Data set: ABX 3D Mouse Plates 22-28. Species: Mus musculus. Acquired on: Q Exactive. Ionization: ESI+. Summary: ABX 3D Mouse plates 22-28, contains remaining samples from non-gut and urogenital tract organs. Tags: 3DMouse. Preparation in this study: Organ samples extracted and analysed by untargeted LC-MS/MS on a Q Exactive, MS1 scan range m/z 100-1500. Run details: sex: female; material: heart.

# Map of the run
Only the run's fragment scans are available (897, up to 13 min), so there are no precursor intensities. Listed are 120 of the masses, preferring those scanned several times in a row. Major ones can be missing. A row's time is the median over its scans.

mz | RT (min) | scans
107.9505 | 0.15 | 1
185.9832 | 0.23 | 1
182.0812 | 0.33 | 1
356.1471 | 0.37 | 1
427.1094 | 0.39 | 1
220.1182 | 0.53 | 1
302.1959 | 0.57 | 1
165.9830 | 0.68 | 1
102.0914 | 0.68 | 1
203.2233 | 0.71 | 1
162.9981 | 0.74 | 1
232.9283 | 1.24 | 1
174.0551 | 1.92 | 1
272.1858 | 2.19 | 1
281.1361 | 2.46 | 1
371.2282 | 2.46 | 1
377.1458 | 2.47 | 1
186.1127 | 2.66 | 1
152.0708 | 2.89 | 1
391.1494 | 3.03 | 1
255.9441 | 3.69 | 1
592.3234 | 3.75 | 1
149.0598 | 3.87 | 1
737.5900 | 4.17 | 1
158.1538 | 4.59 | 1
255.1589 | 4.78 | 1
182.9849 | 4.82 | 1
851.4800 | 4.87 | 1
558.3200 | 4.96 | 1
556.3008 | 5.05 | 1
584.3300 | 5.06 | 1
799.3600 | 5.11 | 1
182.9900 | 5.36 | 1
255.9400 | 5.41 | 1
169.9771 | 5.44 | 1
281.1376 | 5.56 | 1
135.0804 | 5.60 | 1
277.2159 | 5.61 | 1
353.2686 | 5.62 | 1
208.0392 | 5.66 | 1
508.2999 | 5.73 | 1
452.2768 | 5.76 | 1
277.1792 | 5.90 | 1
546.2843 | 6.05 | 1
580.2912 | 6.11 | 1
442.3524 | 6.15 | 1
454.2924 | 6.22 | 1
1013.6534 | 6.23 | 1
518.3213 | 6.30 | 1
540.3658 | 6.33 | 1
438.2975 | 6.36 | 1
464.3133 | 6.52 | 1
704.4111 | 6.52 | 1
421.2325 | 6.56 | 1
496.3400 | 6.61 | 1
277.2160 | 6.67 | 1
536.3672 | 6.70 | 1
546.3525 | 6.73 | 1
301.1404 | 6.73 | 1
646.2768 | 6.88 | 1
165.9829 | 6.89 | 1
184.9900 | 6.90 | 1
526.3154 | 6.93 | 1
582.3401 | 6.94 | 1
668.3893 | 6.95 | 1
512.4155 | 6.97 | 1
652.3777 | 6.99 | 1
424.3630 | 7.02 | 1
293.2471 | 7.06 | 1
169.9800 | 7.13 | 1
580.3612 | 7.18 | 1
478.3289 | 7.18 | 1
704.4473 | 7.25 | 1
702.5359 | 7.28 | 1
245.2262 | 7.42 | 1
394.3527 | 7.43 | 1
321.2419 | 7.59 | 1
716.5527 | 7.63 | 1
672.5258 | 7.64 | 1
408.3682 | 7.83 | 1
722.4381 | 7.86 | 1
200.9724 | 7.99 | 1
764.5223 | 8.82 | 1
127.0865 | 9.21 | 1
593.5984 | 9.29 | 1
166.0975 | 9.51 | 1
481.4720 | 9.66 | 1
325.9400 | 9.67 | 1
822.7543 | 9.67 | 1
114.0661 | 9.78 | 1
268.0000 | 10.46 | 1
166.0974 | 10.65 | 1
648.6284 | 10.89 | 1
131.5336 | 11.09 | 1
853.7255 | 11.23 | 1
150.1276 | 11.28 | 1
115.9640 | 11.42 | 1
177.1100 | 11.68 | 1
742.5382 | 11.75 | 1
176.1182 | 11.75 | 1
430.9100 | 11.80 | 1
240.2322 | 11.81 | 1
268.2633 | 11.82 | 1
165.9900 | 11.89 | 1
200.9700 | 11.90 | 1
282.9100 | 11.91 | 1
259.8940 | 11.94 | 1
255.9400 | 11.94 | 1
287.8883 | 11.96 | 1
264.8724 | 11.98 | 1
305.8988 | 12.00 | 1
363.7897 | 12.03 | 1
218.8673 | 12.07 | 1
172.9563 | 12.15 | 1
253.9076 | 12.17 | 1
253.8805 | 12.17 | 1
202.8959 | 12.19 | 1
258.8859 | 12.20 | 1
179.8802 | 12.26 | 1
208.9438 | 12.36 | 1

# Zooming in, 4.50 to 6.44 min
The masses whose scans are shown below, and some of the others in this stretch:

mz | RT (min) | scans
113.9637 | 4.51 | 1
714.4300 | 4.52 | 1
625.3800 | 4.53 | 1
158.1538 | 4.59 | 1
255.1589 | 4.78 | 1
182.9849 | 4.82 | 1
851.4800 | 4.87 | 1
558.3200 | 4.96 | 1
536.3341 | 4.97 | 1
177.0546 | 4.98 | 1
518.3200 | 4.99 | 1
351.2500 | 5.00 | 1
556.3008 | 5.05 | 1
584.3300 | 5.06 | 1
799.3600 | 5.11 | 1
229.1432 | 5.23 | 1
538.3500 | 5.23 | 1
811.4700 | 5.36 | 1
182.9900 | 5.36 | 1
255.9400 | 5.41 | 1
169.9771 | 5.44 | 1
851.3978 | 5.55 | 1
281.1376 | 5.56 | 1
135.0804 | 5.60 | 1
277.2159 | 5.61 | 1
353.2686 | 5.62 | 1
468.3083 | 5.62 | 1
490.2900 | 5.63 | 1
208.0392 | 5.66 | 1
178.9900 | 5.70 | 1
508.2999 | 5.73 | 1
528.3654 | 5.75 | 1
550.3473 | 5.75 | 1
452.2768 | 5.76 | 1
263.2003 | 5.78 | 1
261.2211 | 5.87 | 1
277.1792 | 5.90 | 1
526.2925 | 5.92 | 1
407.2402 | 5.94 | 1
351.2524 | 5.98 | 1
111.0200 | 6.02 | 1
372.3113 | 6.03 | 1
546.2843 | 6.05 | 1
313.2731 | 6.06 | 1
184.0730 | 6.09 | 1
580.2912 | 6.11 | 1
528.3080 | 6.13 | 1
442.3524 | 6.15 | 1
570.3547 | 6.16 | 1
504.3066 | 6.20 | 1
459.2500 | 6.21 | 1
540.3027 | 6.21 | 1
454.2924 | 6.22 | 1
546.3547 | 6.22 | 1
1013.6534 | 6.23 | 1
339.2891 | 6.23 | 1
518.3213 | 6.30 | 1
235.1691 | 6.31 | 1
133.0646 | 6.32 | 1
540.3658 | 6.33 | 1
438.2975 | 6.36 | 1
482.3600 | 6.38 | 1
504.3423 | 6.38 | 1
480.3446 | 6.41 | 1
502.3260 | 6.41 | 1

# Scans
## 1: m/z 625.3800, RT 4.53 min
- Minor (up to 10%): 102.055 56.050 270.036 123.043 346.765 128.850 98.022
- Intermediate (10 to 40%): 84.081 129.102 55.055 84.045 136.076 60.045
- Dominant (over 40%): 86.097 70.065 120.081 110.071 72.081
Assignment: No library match. Formula candidates: C31H53N4O9+ 0.12. Low-mass fragments fit 136.076 C8H10NO+, 129.102 C6H13N2O+, 120.081 C8H10N+, 110.071 C5H8N3+, 102.055 C4H8NO2+, 86.097 C5H12N+, 84.081 C5H10N+, 84.045 C4H6NO+, 72.081 C4H10N+, 70.065 C4H8N+, 60.045 C2H6NO+, 56.050 C3H6N+, 55.055 C4H7+.

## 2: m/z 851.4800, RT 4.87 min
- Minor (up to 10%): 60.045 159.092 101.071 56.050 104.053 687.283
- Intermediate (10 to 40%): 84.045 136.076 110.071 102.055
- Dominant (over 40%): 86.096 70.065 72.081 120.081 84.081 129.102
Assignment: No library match. Formula: undetermined. Low-mass fragments fit 136.076 C8H10NO+, 129.102 C6H13N2O+, 120.081 C8H10N+, 110.071 C5H8N3+, 102.055 C4H8NO2+, 101.071 C4H9N2O+, 86.096 C5H12N+, 84.081 C5H10N+, 84.045 C4H6NO+, 72.081 C4H10N+, 70.065 C4H8N+, 60.045 C2H6NO+, 56.050 C3H6N+.

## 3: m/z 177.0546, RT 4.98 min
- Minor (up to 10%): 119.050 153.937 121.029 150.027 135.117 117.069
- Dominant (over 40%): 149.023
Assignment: Ion formula C10H9O3+; adduct and structure open. Estimated probability 0.96.
Annotated peaks:
- 149.023 = C8H5O3+

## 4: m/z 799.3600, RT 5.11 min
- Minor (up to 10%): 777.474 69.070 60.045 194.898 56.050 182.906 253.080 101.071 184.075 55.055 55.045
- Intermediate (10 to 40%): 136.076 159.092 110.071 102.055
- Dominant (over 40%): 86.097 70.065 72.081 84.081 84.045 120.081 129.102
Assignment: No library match. Formula: undetermined. Low-mass fragments fit 159.092 C10H11N2+, 136.076 C8H10NO+, 129.102 C6H13N2O+, 120.081 C8H10N+, 110.071 C5H8N3+, 102.055 C4H8NO2+, 101.071 C4H9N2O+, 86.097 C5H12N+, 84.081 C5H10N+, 84.045 C4H6NO+, 72.081 C4H10N+, 70.065 C4H8N+, 69.070 C5H9+, 60.045 C2H6NO+, 56.050 C3H6N+, 55.055 C4H7+.

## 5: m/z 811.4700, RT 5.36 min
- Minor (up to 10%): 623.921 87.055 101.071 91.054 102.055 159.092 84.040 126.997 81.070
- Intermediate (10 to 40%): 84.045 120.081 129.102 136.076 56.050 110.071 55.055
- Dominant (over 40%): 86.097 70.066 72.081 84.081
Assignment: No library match. Formula: undetermined. Low-mass fragments fit 159.092 C10H11N2+, 136.076 C8H10NO+, 120.081 C8H10N+, 110.071 C5H8N3+, 102.055 C4H8NO2+, 101.071 C4H9N2O+, 91.054 C7H7+, 87.055 C3H7N2O+, 86.097 C5H12N+, 84.081 C5H10N+, 84.045 C4H6NO+, 72.081 C4H10N+, 70.066 C4H8N+, 56.050 C3H6N+, 55.055 C4H7+.

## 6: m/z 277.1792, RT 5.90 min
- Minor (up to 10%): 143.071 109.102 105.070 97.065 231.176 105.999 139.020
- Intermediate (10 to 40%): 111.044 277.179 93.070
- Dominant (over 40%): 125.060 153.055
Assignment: Ion formula C17H25O3+; adduct and structure open. Estimated probability 0.98.
Annotated peaks:
- 277.179 = precursor
- 153.055 = C8H9O3+
- 143.071 = C7H11O3+
- 125.060 = C7H9O2+
- 111.044 = C6H7O2+
- 109.102 = C8H13+
- 105.070 = C8H9+
- 97.065 = C6H9O+
- 93.070 = C7H9+

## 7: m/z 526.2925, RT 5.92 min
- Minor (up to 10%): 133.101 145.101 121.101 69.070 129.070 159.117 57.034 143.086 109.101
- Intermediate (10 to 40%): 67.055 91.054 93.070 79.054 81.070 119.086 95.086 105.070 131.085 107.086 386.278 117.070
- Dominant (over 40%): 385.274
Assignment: [M+H]+ of LPE 22:6, C27H44NO7P (rule-based lipid annotation).
Annotated peaks:
- 385.274 = C25H37O3+
- 159.117 = C12H15+
- 145.101 = C11H13+
- 143.086 = C11H11+
- 133.101 = C10H13+
- 131.085 = C10H11+
- 129.070 = C10H9+
- 121.101 = C9H13+
- 119.086 = C9H11+
- 117.070 = C9H9+
- 109.101 = C8H13+
- 107.086 = C8H11+
- 105.070 = C8H9+
- 95.086 = C7H11+
- 93.070 = C7H9+
- 91.054 = C7H7+
- 81.070 = C6H9+
- 79.054 = C6H7+
- 69.070 = C5H9+
- 67.055 = C5H7+
- 57.034 = C3H5O+

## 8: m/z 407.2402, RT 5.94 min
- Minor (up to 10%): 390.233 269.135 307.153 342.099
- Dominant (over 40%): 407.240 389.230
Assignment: Likely formula C21H36O6 ([M+Na]+, ion C21H36NaO6+). Estimated probability 0.98.
Annotated peaks:
- 407.240 = precursor
- 389.230 = C21H34NaO5+
- 269.135 = C12H22NaO5+

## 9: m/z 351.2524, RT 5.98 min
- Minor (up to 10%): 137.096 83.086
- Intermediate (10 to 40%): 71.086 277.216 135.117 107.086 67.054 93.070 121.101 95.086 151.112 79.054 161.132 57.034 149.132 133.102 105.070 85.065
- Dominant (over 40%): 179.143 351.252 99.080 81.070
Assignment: Ion formula C21H35O4+; adduct and structure open. Estimated probability 1.00.
Annotated peaks:
- 351.252 = precursor
- 277.216 = C18H29O2+
- 179.143 = C12H19O+
- 161.132 = C12H17+
- 151.112 = C10H15O+
- 149.132 = C11H17+
- 137.096 = C9H13O+
- 135.117 = C10H15+
- 133.102 = C10H13+
- 121.101 = C9H13+
- 107.086 = C8H11+
- 105.070 = C8H9+
- 99.080 = C6H11O+
- 95.086 = C7H11+
- 93.070 = C7H9+
- 85.065 = C5H9O+
- 83.086 = C6H11+
- 81.070 = C6H9+
- 79.054 = C6H7+
- 71.086 = C5H11+
- 67.054 = C5H7+
- 57.034 = C3H5O+

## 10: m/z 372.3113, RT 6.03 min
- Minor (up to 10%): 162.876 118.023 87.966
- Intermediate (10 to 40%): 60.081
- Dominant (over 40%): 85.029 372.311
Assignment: Ion formula C21H42NO4+; adduct and structure open. Estimated probability 0.94.
Annotated peaks:
- 372.311 = precursor
- 85.029 = C4H5O2+
- 60.081 = C3H10N+

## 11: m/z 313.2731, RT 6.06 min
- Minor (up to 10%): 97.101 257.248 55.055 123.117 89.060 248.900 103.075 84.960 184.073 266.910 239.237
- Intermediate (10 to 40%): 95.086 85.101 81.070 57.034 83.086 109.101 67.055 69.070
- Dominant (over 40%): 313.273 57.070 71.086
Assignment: Ion formula C19H37O3+; adduct and structure open. Estimated probability 1.00.
Annotated peaks:
- 313.273 = precursor
- 257.248 = C16H33O2+
- 123.117 = C9H15+
- 109.101 = C8H13+
- 103.075 = C5H11O2+
- 97.101 = C7H13+
- 95.086 = C7H11+
- 85.101 = C6H13+
- 83.086 = C6H11+
- 81.070 = C6H9+
- 71.086 = C5H11+
- 69.070 = C5H9+
- 67.055 = C5H7+
- 57.070 = C4H9+
- 57.034 = C3H5O+
- 55.055 = C4H7+

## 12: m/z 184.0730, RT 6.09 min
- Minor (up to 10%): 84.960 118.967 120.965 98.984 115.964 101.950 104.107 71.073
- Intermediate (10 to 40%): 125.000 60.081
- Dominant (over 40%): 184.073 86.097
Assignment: Ion formula C5H15NO4P+; adduct and structure open. Estimated probability 1.00.
Annotated peaks:
- 184.073 = precursor
- 125.000 = C2H6O4P+
- 98.984 = H4O4P+
- 86.097 = C5H12N+
- 60.081 = C3H10N+

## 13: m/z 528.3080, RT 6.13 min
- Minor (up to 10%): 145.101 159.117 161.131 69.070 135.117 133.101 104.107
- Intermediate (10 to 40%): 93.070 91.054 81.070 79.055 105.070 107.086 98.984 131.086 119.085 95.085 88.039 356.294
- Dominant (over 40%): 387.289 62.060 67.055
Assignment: Fragments are those of a lysophosphatidylethanolamine. Mass fits LPE 22:5, C27H46NO7P, as [M+H]+.
Annotated peaks:
- 387.289 = C25H39O3+
- 356.294 = C24H38NO+
- 159.117 = C12H15+
- 145.101 = C11H13+
- 135.117 = C10H15+
- 133.101 = C10H13+
- 131.086 = C10H11+
- 119.085 = C9H11+
- 107.086 = C8H11+
- 105.070 = C8H9+
- 98.984 = H4O4P+
- 95.085 = C7H11+
- 93.070 = C7H9+
- 91.054 = C7H7+
- 88.039 = C3H6NO2+
- 81.070 = C6H9+
- 79.055 = C6H7+
- 69.070 = C5H9+
- 67.055 = C5H7+
- 62.060 = C2H8NO+

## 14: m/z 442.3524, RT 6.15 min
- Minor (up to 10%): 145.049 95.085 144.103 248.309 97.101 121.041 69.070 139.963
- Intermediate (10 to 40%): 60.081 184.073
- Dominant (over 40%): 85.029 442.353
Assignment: Level 3: CAR 18:1;O | C25H47NO5 | [M+H]+.
Annotated peaks:
- 442.353 = precursor
- 145.049 = C6H9O4+
- 85.029 = C4H5O2+
- 60.081 = C3H10N+

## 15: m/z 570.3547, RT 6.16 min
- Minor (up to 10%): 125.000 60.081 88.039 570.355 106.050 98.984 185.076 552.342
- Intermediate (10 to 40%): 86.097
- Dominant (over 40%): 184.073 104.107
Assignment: Level 3: LPC 22:5 | C30H52NO7P | [M+H]+.
Annotated peaks:
- 570.355 = precursor
- 184.073 = C5H15NO4P+
- 125.000 = C2H6O4P+
- 104.107 = C5H14NO+
- 88.039 = C3H6NO2+
- 86.097 = C5H12N+
- 60.081 = C3H10N+

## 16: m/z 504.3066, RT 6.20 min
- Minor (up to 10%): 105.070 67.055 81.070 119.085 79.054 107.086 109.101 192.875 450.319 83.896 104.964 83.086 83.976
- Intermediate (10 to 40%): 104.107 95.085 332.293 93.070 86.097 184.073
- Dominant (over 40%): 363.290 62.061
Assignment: Ion formula C25H47NO7P+; adduct and structure open. Estimated probability 1.00.
Annotated peaks:
- 363.290 = C23H39O3+
- 332.293 = C22H38NO+
- 184.073 = C5H15NO4P+
- 119.085 = C9H11+
- 109.101 = C8H13+
- 107.086 = C8H11+
- 105.070 = C8H9+
- 104.107 = C5H14NO+
- 95.085 = C7H11+
- 93.070 = C7H9+
- 86.097 = C5H12N+
- 83.086 = C6H11+
- 81.070 = C6H9+
- 79.054 = C6H7+
- 67.055 = C5H7+
- 62.061 = C2H8NO+

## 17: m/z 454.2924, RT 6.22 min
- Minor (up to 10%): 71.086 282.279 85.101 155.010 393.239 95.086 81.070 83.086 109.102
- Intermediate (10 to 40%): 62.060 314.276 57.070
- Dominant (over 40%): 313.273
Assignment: Fragments are those of a lysophosphatidylethanolamine. Mass fits LPE 16:0, C21H44NO7P, as [M+H]+.
Annotated peaks:
- 393.239 = C19H38O6P+
- 313.273 = C19H37O3+
- 282.279 = C18H36NO+
- 155.010 = C3H8O5P+
- 95.086 = C7H11+
- 85.101 = C6H13+
- 81.070 = C6H9+
- 71.086 = C5H11+
- 62.060 = C2H8NO+
- 57.070 = C4H9+

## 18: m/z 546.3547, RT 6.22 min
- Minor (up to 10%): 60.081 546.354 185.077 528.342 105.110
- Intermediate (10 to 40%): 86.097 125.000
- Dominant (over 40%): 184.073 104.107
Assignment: Lipid: LPC 20:3 (C28H52NO7P, [M+H]+).
Annotated peaks:
- 546.354 = precursor
- 184.073 = C5H15NO4P+
- 125.000 = C2H6O4P+
- 104.107 = C5H14NO+
- 86.097 = C5H12N+
- 60.081 = C3H10N+

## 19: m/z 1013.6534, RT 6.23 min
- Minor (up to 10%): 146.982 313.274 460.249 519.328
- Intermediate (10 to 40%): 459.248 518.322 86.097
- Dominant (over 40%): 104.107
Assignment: Ion formula C48H100N2NaO14P2+; adduct and structure open. Estimated probability 0.99.
Annotated peaks:
- 518.322 = C24H50NNaO7P+
- 146.982 = C2H5NaO4P+
- 104.107 = C5H14NO+
- 86.097 = C5H12N+

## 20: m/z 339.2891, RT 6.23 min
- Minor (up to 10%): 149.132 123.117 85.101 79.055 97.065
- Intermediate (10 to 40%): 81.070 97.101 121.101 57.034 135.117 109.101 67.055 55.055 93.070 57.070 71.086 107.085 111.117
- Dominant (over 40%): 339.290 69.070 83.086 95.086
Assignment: Likely formula C21H40O4 ([M+H-H2O]+, ion C21H39O3+). Estimated probability 0.98.
Annotated peaks:
- 339.290 = precursor
- 149.132 = C11H17+
- 135.117 = C10H15+
- 123.117 = C9H15+
- 121.101 = C9H13+
- 111.117 = C8H15+
- 109.101 = C8H13+
- 107.085 = C8H11+
- 97.101 = C7H13+
- 97.065 = C6H9O+
- 95.086 = C7H11+
- 93.070 = C7H9+
- 85.101 = C6H13+
- 83.086 = C6H11+
- 81.070 = C6H9+
- 79.055 = C6H7+
- 71.086 = C5H11+
- 69.070 = C5H9+
- 67.055 = C5H7+
- 57.070 = C4H9+
- 57.034 = C3H5O+
- 55.055 = C4H7+

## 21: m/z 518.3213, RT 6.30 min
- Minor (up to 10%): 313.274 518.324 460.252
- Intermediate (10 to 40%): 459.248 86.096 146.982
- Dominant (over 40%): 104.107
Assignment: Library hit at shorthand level: LPC 16:0 | C24H50NO7P | [M+Na]+. Branching and the place of the chain on the backbone are not determined.
Annotated peaks:
- 518.324 = precursor
- 459.248 = C21H41NaO7P+
- 313.274 = C19H37O3+
- 146.982 = C2H5NaO4P+
- 104.107 = C5H14NO+
- 86.096 = C5H12N+

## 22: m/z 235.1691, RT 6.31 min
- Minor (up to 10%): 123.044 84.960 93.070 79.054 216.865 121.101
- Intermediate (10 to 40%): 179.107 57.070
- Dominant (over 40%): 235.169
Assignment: Ion formula C15H23O2+; adduct and structure open. Estimated probability 1.00.
Annotated peaks:
- 235.169 = precursor
- 179.107 = C11H15O2+
- 123.044 = C7H7O2+
- 57.070 = C4H9+

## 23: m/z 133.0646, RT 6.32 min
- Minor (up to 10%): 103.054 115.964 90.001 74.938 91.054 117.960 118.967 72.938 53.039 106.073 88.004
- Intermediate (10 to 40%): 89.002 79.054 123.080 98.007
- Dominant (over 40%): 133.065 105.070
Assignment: Ion formula C9H9O+; adduct and structure open. May be an in-source fragment. Estimated probability 1.00.
Annotated peaks:
- 133.065 = precursor
- 105.070 = C8H9+
- 103.054 = C8H7+
- 91.054 = C7H7+
- 79.054 = C6H7+

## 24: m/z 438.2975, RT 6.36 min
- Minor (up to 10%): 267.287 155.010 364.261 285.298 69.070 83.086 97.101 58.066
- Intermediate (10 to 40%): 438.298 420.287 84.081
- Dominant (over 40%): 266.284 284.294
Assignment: C21H44NO6P, seen as [M+H]+: LPE O-16:1.
Annotated peaks:
- 438.298 = precursor
- 420.287 = C21H43NO5P+
- 364.261 = C18H39NO4P+
- 284.294 = C18H38NO+
- 266.284 = C18H36N+
- 155.010 = C3H8O5P+
- 97.101 = C7H13+
- 84.081 = C5H10N+
- 83.086 = C6H11+

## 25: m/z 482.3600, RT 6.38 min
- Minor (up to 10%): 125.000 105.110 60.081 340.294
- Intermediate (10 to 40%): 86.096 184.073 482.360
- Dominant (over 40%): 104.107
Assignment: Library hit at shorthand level: LPC O-16:0 | C24H52NO6P | [M+H]+.
Annotated peaks:
- 482.360 = precursor
- 184.073 = C5H15NO4P+
- 125.000 = C2H6O4P+
- 104.107 = C5H14NO+
- 86.096 = C5H12N+
- 60.081 = C3H10N+

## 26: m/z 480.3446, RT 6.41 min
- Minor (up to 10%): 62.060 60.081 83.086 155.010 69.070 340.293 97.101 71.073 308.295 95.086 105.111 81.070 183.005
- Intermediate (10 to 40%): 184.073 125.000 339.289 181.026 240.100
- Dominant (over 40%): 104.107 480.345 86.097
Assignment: Likely formula C24H50NO6P ([M+H]+, ion C24H51NO6P+). Estimated probability 0.94.
Annotated peaks:
- 480.345 = precursor
- 339.289 = C21H39O3+
- 240.100 = C8H19NO5P+
- 184.073 = C5H15NO4P+
- 181.026 = C5H10O5P+
- 125.000 = C2H6O4P+
- 104.107 = C5H14NO+
- 86.097 = C5H12N+
- 62.060 = C2H8NO+
- 60.081 = C3H10N+

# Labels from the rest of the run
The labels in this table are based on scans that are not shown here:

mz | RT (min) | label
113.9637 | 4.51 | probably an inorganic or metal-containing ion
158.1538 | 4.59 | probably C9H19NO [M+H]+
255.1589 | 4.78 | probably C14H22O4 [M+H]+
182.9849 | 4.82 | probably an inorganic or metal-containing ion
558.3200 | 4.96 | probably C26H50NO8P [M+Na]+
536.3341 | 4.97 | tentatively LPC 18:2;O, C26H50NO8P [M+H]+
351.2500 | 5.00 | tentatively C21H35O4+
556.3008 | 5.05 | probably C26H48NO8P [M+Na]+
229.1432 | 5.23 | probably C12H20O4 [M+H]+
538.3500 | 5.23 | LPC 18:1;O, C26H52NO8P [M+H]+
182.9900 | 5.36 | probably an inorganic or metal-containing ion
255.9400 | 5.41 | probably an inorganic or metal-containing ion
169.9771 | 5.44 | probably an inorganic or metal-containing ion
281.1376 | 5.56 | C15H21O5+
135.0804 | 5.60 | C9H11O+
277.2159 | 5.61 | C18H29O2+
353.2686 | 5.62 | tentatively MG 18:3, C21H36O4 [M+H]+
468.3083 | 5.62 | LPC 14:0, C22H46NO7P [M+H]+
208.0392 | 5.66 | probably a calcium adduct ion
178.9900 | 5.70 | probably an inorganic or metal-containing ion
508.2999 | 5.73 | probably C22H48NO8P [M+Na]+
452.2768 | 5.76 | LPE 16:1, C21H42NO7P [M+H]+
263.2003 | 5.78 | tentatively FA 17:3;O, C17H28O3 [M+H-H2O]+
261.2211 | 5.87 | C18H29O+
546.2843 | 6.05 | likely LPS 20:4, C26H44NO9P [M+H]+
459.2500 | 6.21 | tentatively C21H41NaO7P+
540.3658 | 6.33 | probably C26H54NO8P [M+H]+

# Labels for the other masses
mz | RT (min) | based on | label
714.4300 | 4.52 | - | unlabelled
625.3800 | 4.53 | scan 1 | unlabelled
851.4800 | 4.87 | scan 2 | unlabelled
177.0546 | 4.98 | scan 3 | C10H9O3+
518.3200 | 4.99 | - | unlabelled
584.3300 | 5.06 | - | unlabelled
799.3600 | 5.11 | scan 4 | unlabelled
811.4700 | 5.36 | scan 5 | unlabelled
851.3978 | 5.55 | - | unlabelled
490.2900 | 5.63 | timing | probably [M+Na]+ of the molecule that gives 468.3083 (LPC 14:0)
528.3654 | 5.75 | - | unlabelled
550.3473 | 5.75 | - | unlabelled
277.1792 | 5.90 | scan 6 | C17H25O3+
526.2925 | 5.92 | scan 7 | LPE 22:6, C27H44NO7P [M+H]+
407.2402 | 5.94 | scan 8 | probably C21H36O6 [M+Na]+
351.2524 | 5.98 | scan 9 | C21H35O4+
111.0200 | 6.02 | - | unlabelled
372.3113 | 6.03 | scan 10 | C21H42NO4+
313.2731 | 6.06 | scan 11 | C19H37O3+
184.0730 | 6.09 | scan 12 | C5H15NO4P+
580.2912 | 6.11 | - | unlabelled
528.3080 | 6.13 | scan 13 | LPE 22:5, C27H46NO7P [M+H]+
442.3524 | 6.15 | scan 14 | CAR 18:1;O, C25H47NO5 [M+H]+
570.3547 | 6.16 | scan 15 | LPC 22:5, C30H52NO7P [M+H]+
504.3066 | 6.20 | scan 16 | C25H47NO7P+
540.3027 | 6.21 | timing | probably [M+2Na-H]+ of the molecule that gives 518.3213 (putatively LPC 16:0)
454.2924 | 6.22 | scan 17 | LPE 16:0, C21H44NO7P [M+H]+
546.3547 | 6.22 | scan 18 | LPC 20:3, C28H52NO7P [M+H]+
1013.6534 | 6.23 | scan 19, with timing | probably [2M+Na]+ of the molecule that gives 518.3213 (putatively LPC 16:0)
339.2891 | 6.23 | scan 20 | probably C21H40O4 [M+H-H2O]+
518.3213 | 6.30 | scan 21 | putatively LPC 16:0, C24H50NO7P [M+Na]+
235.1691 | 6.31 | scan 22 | C15H23O2+
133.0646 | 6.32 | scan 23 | C9H9O+
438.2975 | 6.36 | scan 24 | putatively LPE O-16:1, C21H44NO6P [M+H]+
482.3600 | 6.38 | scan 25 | putatively LPC O-16:0, C24H52NO6P [M+H]+
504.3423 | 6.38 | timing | probably [M+Na]+ of the molecule that gives 482.3600 (putatively LPC O-16:0)
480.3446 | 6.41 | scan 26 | probably C24H50NO6P [M+H]+
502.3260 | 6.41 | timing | probably [M+Na]+ of the molecule that gives 480.3446 (C24H50NO6P)

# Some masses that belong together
- At 5.62 min, 2 masses probably come from one molecule, LPC 14:0 (C22H46NO7P): 468.3083 [M+H]+ and 490.2900 [M+Na]+.
- At 6.30 min, 3 masses probably come from one molecule, putatively LPC 16:0 (C24H50NO7P): 518.3213 [M+Na]+, 540.3027 [M+2Na-H]+ and 1013.6534 [2M+Na]+.
- At 6.38 min, 2 masses probably come from one molecule, putatively LPC O-16:0 (C24H52NO6P): 482.3600 [M+H]+ and 504.3423 [M+Na]+.
- At 6.41 min, 2 masses probably come from one molecule, C24H50NO6P: 480.3446 [M+H]+ and 502.3260 [M+Na]+.